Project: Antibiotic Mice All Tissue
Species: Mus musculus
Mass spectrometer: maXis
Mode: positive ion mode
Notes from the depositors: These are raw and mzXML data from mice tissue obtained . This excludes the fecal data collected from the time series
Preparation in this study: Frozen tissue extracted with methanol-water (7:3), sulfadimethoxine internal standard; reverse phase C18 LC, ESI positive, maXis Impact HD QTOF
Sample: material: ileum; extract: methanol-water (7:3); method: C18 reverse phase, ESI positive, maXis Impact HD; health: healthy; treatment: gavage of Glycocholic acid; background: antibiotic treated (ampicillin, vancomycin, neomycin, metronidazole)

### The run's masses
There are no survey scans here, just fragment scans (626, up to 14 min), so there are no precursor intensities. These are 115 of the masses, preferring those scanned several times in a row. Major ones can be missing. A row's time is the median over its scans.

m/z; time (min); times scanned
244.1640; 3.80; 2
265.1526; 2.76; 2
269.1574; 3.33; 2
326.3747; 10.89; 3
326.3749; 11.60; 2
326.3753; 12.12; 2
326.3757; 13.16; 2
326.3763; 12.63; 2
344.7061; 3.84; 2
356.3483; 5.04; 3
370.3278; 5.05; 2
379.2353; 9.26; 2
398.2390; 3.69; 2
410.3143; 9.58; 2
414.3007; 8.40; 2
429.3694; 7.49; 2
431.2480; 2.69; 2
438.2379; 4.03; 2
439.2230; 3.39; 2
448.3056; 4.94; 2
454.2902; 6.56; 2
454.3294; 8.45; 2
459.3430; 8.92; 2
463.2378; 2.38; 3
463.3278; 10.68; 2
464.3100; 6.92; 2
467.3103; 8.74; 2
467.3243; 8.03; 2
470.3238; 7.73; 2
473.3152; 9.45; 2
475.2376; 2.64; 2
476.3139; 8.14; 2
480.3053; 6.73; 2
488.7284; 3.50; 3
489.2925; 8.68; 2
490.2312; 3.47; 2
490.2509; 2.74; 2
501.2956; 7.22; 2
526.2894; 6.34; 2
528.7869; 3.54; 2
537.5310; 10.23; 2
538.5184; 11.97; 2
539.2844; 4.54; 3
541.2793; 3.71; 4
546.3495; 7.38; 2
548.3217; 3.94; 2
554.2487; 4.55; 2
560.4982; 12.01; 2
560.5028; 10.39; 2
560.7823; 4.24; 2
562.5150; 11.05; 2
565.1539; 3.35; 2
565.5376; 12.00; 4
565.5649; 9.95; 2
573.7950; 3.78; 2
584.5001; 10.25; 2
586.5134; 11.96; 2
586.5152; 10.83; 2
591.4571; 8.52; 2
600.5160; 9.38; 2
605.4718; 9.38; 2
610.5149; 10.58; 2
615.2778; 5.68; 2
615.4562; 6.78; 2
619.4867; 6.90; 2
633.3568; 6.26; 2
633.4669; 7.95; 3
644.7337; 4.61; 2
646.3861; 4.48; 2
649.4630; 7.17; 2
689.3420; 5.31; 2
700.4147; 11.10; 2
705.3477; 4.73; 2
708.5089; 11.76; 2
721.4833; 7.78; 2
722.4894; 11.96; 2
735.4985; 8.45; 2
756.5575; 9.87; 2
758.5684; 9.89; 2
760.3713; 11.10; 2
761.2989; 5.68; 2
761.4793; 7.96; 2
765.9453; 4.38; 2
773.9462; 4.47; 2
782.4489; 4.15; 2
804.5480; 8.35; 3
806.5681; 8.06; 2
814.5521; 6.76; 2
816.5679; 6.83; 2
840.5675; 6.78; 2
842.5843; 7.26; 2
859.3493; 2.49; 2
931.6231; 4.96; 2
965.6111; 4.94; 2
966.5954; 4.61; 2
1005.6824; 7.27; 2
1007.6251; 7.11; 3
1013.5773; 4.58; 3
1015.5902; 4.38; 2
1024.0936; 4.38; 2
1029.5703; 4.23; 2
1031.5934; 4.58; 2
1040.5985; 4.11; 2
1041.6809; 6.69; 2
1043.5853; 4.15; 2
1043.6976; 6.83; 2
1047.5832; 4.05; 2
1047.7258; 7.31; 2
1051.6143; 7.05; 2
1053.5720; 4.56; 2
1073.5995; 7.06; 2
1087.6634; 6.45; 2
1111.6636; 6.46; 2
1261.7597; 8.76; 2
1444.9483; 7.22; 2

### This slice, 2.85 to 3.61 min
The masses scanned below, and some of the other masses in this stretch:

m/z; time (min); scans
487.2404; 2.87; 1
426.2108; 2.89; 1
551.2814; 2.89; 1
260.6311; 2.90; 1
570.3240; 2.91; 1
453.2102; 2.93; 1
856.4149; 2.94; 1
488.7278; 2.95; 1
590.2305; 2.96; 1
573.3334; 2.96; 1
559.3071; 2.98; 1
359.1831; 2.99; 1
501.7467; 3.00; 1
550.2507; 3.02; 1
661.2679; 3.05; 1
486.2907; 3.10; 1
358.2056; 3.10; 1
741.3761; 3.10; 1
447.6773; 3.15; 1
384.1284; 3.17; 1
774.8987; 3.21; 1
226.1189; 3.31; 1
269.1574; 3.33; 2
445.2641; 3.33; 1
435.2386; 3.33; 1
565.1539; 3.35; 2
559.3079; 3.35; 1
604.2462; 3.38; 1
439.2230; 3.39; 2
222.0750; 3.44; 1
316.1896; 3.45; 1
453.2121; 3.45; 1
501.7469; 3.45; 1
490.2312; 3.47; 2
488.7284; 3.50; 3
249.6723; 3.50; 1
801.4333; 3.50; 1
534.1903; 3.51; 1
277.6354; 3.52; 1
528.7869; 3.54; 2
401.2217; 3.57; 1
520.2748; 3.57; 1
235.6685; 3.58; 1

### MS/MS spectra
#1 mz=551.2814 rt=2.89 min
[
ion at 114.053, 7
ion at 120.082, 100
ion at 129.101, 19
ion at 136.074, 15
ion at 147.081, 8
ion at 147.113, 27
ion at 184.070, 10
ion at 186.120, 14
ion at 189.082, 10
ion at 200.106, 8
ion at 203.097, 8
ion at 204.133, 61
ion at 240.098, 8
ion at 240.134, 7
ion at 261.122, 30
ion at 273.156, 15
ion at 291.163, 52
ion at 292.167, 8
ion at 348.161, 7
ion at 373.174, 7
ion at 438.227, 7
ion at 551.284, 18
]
Ion C25H39N6O8+, likely [M+H]+ of C25H38N6O8; structure open.
Assigned peaks:
- 551.284 C25H39N6O8+ (precursor)
- 291.163 C11H23N4O5+
- 261.122 C14H17N2O3+
- 240.134 C11H18N3O3+
- 204.133 C8H18N3O3+
- 200.106 C13H14NO+
- 184.070 C7H10N3O3+
- 147.113 C6H15N2O2+
- 147.081 C10H11O+
- 129.101 C6H13N2O+
- 120.082 C8H10N+
- 114.053 C5H8NO2+
Structure candidates for C25H38N6O8 [M+H]+, most likely first:
- CC(=O)NC(C)C(=O)NC(Cc1ccccc1)C(=O)NC(CO)C(=O)NCC(=O)NC(CCCCN)C(=O)O (in silico), p=23%
- not listed, p=77%

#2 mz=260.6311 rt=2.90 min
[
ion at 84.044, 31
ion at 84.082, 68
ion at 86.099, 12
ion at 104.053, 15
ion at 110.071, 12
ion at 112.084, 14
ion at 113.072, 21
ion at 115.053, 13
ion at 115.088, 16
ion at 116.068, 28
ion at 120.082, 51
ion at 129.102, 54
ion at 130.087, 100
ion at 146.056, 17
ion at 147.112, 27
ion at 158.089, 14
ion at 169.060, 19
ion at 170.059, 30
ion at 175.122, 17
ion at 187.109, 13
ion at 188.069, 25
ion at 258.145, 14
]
Unassigned.

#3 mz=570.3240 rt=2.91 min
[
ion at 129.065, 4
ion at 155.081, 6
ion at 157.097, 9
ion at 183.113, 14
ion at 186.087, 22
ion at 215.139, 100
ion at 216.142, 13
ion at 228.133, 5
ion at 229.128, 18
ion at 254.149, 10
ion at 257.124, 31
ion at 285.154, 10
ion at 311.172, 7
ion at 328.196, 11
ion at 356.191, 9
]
Ion C25H44N7O8+, likely [M+H]+ of C25H43N7O8; structure open.
Assigned peaks:
- 254.149 C12H20N3O3+
- 229.128 C9H17N4O3+
- 228.133 C10H18N3O3+
- 215.139 C10H19N2O3+
- 186.087 C7H12N3O3+
- 183.113 C9H15N2O2+
- 157.097 C7H13N2O2+
- 155.081 C7H11N2O2+
- 129.065 C5H9N2O2+

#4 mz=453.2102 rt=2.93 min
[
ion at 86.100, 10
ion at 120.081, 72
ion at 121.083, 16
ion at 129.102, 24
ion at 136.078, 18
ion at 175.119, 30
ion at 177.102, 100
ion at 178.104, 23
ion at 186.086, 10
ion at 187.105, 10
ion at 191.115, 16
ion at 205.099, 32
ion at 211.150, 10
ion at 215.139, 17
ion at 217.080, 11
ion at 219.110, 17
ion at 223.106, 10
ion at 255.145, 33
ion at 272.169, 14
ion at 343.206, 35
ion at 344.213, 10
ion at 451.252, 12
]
Best ion formula, uncertain: C24H29N4O5+. This scan alone may not settle the call.
Assigned peaks:
- 344.213 C23H26N3+
- 255.145 C11H19N4O3+
- 223.106 C11H15N2O3+
- 219.110 C12H15N2O2+
- 217.080 C8H13N2O5+
- 215.139 C10H19N2O3+
- 205.099 C16H13+
- 186.086 C7H12N3O3+
- 177.102 C10H13N2O+
- 129.102 C6H13N2O+
- 120.081 C8H10N+

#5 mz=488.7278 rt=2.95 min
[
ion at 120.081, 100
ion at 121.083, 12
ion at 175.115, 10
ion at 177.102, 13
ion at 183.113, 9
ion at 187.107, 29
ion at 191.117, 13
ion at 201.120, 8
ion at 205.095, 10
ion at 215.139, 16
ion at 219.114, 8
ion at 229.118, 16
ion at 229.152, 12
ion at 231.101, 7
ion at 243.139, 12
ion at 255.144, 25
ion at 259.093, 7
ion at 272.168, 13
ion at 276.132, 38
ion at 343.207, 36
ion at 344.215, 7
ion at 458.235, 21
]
Low-mass fragments fit 120.081 C8H10N+. Possible markers: 120.081 (phenylalanine immonium).

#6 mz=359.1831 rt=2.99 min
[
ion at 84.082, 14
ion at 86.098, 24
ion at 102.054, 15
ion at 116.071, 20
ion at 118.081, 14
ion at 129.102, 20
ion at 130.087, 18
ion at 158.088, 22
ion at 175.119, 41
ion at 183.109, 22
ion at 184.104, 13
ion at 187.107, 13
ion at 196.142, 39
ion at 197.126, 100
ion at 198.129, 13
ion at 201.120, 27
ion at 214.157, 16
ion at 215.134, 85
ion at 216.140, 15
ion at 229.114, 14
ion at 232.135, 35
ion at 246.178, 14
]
Low-mass fragments fit 116.071 C5H10NO2+, 102.054 C4H8NO2+.

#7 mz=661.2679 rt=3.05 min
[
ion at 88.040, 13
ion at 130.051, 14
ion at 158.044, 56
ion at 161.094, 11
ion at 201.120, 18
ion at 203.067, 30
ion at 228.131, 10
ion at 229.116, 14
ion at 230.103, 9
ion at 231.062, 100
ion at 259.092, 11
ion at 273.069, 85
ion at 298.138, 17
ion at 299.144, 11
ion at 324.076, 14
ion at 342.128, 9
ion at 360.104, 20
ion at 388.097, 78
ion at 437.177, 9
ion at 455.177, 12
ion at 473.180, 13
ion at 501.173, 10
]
Best ion formula, uncertain: C26H41N6O14+.
Assigned peaks:
- 388.097 C14H18N3O10+
- 298.138 C13H20N3O5+
- 229.116 C10H17N2O4+
- 130.051 C5H8NO3+
- 88.040 C3H6NO2+

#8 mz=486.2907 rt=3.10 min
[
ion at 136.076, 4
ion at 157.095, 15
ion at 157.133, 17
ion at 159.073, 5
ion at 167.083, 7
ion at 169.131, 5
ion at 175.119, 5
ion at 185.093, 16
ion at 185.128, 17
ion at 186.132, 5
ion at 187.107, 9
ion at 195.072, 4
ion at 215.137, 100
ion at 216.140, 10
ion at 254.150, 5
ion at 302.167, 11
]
Ion C22H40N5O7+, likely [M+H]+ of C22H39N5O7; structure open.
Assigned peaks:
- 254.150 C12H20N3O3+
- 215.137 C10H19N2O3+
- 195.072 C4H11N4O5+
- 187.107 C8H15N2O3+
- 185.128 C9H17N2O2+
- 185.093 C8H13N2O3+
- 175.119 C6H15N4O2+
- 157.133 C8H17N2O+
- 136.076 C8H10NO+
Structure candidates for C22H39N5O7 [M+H]+, most likely first:
- CC(C)CC(N)C(=O)NC(C)C(=O)NC(CO)C(=O)N1CCCC1C(=O)NC(C(=O)O)C(C)C (in silico), p=9%
- CC(C)CC(NC(=O)C(C)N)C(=O)NC(CO)C(=O)N1CCCC1C(=O)NC(C(=O)O)C(C)C (in silico), p=3%
- not listed, p=88%

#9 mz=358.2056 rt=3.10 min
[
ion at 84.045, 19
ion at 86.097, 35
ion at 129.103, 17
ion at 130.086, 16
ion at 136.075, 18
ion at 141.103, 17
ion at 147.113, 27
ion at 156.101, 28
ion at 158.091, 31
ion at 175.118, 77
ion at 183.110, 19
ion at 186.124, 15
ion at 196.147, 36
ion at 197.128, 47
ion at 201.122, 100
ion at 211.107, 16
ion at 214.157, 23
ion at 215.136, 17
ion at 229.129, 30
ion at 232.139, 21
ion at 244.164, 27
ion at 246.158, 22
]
Low-mass fragments fit 129.103 C6H13N2O+, 86.097 C5H12N+, 84.045 C4H6NO+. Possible markers: 86.097 (leucine or isoleucine immonium), 84.045 (glutamate or glutamine fragment).

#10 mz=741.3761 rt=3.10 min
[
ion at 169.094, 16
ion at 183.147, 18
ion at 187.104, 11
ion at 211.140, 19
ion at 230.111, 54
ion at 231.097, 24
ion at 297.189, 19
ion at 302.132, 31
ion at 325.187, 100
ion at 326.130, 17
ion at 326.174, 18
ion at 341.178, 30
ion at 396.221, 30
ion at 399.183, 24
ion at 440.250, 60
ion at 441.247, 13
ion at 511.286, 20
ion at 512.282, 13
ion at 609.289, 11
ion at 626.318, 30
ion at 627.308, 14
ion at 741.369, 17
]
Best ion formula, uncertain: C32H53N8O12+.
Assigned peaks:
- 741.369 C32H53N8O12+ (precursor)
- 230.111 C9H16N3O4+

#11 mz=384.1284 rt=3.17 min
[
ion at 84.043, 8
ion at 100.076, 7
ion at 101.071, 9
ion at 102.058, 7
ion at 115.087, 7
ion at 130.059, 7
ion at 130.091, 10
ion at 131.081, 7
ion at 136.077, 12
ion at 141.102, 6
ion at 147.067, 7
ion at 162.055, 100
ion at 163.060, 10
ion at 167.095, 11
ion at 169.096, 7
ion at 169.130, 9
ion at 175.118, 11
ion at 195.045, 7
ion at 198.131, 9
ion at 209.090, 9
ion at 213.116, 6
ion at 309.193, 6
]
Best ion formula, uncertain: C17H22NO9+. This scan alone may not settle the call.
Assigned peaks:
- 195.045 C13H7O2+
- 162.055 C9H8NO2+
- 100.076 C5H10NO+
- 84.043 C4H6NO+

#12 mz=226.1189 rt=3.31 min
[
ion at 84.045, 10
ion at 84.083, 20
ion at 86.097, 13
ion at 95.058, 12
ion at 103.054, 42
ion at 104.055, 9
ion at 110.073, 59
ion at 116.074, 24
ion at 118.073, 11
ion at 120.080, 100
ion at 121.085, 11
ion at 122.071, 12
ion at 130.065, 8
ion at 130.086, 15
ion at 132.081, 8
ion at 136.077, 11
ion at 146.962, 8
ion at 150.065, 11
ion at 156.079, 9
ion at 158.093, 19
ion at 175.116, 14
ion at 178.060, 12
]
Low-mass fragments fit 132.081 C9H10N+, 130.065 C9H8N+, 86.097 C5H12N+, 84.045 C4H6NO+. Tentative formulas, best first: C8H21NO4P+ 0.20; C10H16N3O3+ 0.10.

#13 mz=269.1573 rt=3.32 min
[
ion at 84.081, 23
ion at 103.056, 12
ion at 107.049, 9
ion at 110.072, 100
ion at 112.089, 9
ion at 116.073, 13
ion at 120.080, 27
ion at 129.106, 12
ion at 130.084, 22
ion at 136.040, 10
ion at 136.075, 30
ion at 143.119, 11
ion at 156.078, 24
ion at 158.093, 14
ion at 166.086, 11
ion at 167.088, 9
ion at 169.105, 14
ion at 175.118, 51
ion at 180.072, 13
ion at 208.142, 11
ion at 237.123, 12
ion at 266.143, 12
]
Low-mass fragments fit 143.119 C7H15N2O+, 84.081 C5H10N+. Possible markers: 84.081 (lysine or pipecolate immonium).

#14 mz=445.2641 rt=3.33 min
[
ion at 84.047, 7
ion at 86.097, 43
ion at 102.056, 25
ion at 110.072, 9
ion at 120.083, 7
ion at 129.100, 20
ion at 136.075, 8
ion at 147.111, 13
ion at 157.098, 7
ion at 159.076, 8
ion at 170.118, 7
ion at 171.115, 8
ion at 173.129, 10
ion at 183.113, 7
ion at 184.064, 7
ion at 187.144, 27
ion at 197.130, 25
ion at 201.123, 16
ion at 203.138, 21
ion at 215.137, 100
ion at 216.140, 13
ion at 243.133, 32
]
Ion C20H37N4O7+, likely [M+H]+ of C20H36N4O7; structure open.
Assigned peaks:
- 243.133 C11H19N2O4+
- 215.137 C10H19N2O3+
- 203.138 C9H19N2O3+
- 201.123 C9H17N2O3+
- 187.144 C9H19N2O2+
- 183.113 C9H15N2O2+
- 173.129 C8H17N2O2+
- 171.115 C13H15+
- 170.118 C9H16NO2+
- 159.076 C6H11N2O3+
- 157.098 C7H13N2O2+
- 147.111 C6H15N2O2+
- 136.075 C8H10NO+
- 129.100 C6H13N2O+
- 102.056 C4H8NO2+
- 86.097 C5H12N+

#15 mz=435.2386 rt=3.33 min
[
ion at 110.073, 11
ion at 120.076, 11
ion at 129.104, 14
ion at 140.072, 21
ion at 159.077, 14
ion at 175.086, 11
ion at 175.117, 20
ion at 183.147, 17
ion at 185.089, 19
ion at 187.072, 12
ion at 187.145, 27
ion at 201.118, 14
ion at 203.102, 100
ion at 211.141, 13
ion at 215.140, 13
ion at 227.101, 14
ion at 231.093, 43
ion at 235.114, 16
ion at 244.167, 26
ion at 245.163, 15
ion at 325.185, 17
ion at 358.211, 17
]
Low-mass fragments fit 140.072 C7H10NO2+.

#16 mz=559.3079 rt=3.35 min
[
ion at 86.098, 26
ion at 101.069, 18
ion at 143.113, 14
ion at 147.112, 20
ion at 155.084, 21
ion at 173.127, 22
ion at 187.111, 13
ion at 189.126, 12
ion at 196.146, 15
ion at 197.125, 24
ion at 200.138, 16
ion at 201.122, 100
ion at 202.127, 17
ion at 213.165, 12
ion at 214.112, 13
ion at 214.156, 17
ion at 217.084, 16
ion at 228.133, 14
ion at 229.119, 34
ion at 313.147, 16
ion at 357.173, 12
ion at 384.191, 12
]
Ion C24H43N6O9+, likely [M+H]+ of C24H42N6O9; structure open. This scan alone may not settle the call.
Assigned peaks:
- 384.191 C21H26N3O4+
- 228.133 C10H18N3O3+
- 214.156 C15H20N+
- 201.122 C9H17N2O3+
- 200.138 C9H18N3O2+
- 197.125 C5H17N4O4+
- 189.126 C13H17O+
- 187.111 C13H15O+
- 173.127 C8H17N2O2+
- 155.084 C12H11+
- 147.112 C6H15N2O2+
Structure candidates for C24H42N6O9 [M+H]+, most likely first:
- CC(C)CC(NC(=O)C(N)CC(N)=O)C(=O)NC(CC(=O)O)C(=O)NC(C(=O)NC(C(=O)O)C(C)C)C(C)C (in silico), p=12%
- not listed, p=88%

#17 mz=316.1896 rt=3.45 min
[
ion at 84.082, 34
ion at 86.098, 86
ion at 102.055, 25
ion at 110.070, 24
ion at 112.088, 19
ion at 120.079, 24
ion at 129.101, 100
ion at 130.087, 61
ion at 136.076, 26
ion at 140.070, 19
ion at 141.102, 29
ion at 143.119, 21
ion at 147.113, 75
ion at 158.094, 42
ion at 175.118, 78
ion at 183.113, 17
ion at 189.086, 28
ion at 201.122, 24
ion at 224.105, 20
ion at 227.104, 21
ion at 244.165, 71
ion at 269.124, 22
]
Low-mass fragments fit 143.119 C7H15N2O+, 102.055 C4H8NO2+, 86.098 C5H12N+, 84.082 C5H10N+. Possible markers: 86.098 (leucine or isoleucine immonium), 84.082 (lysine or pipecolate immonium).

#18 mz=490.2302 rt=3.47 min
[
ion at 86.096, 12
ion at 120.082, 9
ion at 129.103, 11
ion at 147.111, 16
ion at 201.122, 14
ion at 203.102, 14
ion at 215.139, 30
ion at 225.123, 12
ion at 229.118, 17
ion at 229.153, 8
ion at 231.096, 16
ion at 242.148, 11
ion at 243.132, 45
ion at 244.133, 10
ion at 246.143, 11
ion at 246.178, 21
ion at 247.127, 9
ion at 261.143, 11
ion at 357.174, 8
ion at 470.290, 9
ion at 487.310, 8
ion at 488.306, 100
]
Low-mass fragments fit 147.111 C6H15N2O2+, 129.103 C6H13N2O+, 86.096 C5H12N+.

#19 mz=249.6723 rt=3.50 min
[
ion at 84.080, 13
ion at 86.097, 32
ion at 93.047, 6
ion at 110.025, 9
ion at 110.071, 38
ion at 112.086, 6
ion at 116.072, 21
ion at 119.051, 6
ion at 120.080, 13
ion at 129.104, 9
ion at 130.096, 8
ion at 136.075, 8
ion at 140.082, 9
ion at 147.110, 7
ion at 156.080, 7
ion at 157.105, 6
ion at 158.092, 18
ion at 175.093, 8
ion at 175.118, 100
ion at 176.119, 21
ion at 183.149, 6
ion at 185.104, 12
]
Unassigned.

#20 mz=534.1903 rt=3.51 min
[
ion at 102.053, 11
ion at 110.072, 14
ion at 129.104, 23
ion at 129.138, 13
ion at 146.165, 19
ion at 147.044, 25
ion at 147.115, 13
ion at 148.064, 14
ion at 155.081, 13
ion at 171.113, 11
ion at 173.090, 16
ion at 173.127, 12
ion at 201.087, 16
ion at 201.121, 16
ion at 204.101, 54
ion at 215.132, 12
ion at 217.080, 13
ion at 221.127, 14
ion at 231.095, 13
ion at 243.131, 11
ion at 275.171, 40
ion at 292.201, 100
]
Ion C25H32N3O8S+, likely [M+H]+ of C25H31N3O8S; structure open. This scan alone may not settle the call.
Assigned peaks:
- 292.201 C16H26N3O2+
- 243.131 C11H19N2O4+
- 221.127 C12H17N2O2+
- 204.101 C12H14NO2+
- 201.121 C9H17N2O3+
- 201.087 C8H13N2O4+
- 173.127 C8H17N2O2+
- 173.090 C7H13N2O3+
- 171.113 C8H15N2O2+
- 155.081 C7H11N2O2+
- 147.115 C11H15+
- 147.044 C9H7O2+
- 146.165 C7H20N3+
- 129.138 C7H17N2+
- 110.072 C5H8N3+
- 102.053 C4H8NO2+
Structure candidates for C25H31N3O8S [M+H]+, most likely first:
- O=C(C=Cc1ccc(O)cc1)NCCCCNCCCNC(=O)C=Cc1ccc(O)c(OS(=O)(=O)O)c1 (in silico), p=10%
- O=C(C=Cc1ccc(O)cc1)NCCCCNCCCNC(=O)C=Cc1ccc(OS(=O)(=O)O)c(O)c1 (in silico), p=4%
- not listed, p=86%

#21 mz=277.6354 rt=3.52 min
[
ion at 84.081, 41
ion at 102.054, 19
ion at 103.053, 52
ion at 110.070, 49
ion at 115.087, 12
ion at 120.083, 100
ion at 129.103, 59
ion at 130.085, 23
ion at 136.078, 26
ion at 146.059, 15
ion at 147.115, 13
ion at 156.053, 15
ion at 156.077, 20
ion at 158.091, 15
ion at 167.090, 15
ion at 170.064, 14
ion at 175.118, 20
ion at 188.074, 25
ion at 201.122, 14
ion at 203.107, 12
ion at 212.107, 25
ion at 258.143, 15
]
No confident match or formula.

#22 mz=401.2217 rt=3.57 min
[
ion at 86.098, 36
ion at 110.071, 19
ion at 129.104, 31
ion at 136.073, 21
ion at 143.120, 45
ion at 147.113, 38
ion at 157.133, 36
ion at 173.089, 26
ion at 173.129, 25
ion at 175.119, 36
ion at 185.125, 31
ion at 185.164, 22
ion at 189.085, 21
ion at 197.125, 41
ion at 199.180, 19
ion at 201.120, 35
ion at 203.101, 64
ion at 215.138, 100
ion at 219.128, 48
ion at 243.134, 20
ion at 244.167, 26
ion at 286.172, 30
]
Low-mass fragments fit 86.098 C5H12N+. Possible markers: 86.098 (leucine or isoleucine immonium).

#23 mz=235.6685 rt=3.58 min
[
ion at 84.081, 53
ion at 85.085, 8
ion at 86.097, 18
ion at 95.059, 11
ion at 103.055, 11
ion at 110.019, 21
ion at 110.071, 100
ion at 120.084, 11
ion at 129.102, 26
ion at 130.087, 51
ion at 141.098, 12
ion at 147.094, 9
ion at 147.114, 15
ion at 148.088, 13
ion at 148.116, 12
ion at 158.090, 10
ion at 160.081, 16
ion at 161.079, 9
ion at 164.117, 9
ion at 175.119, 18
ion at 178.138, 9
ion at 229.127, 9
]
No annotation.

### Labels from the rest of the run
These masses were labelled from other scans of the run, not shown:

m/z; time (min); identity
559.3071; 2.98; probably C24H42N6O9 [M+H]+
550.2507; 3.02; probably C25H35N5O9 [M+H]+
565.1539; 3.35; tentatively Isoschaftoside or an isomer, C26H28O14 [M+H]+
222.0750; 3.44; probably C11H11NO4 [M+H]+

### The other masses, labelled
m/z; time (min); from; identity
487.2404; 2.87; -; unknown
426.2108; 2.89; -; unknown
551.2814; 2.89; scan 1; probably C25H38N6O8 [M+H]+
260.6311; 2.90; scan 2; unknown
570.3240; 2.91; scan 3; probably C25H43N7O8 [M+H]+
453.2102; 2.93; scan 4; tentatively C24H29N4O5+
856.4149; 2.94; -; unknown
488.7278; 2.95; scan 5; unknown
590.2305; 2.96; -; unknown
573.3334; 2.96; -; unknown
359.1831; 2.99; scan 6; unknown
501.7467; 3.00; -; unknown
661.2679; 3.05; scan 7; tentatively C26H41N6O14+
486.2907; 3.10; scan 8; probably C22H39N5O7 [M+H]+
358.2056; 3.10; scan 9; unknown
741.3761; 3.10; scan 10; tentatively C32H53N8O12+
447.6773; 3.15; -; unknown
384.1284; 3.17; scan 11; tentatively C17H22NO9+
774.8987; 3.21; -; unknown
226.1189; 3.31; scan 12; unknown
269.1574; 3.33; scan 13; unknown
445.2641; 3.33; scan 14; probably C20H36N4O7 [M+H]+
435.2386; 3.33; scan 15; unknown
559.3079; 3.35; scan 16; probably C24H42N6O9 [M+H]+
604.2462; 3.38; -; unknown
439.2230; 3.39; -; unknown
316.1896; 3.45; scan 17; unknown
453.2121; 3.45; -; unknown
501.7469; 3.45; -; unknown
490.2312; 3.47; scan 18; unknown
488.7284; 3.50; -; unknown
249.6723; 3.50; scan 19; unknown
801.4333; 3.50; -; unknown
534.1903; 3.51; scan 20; probably C25H31N3O8S [M+H]+
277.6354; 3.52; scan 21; unknown
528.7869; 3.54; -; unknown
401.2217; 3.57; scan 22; unknown
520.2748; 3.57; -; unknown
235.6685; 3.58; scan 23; unknown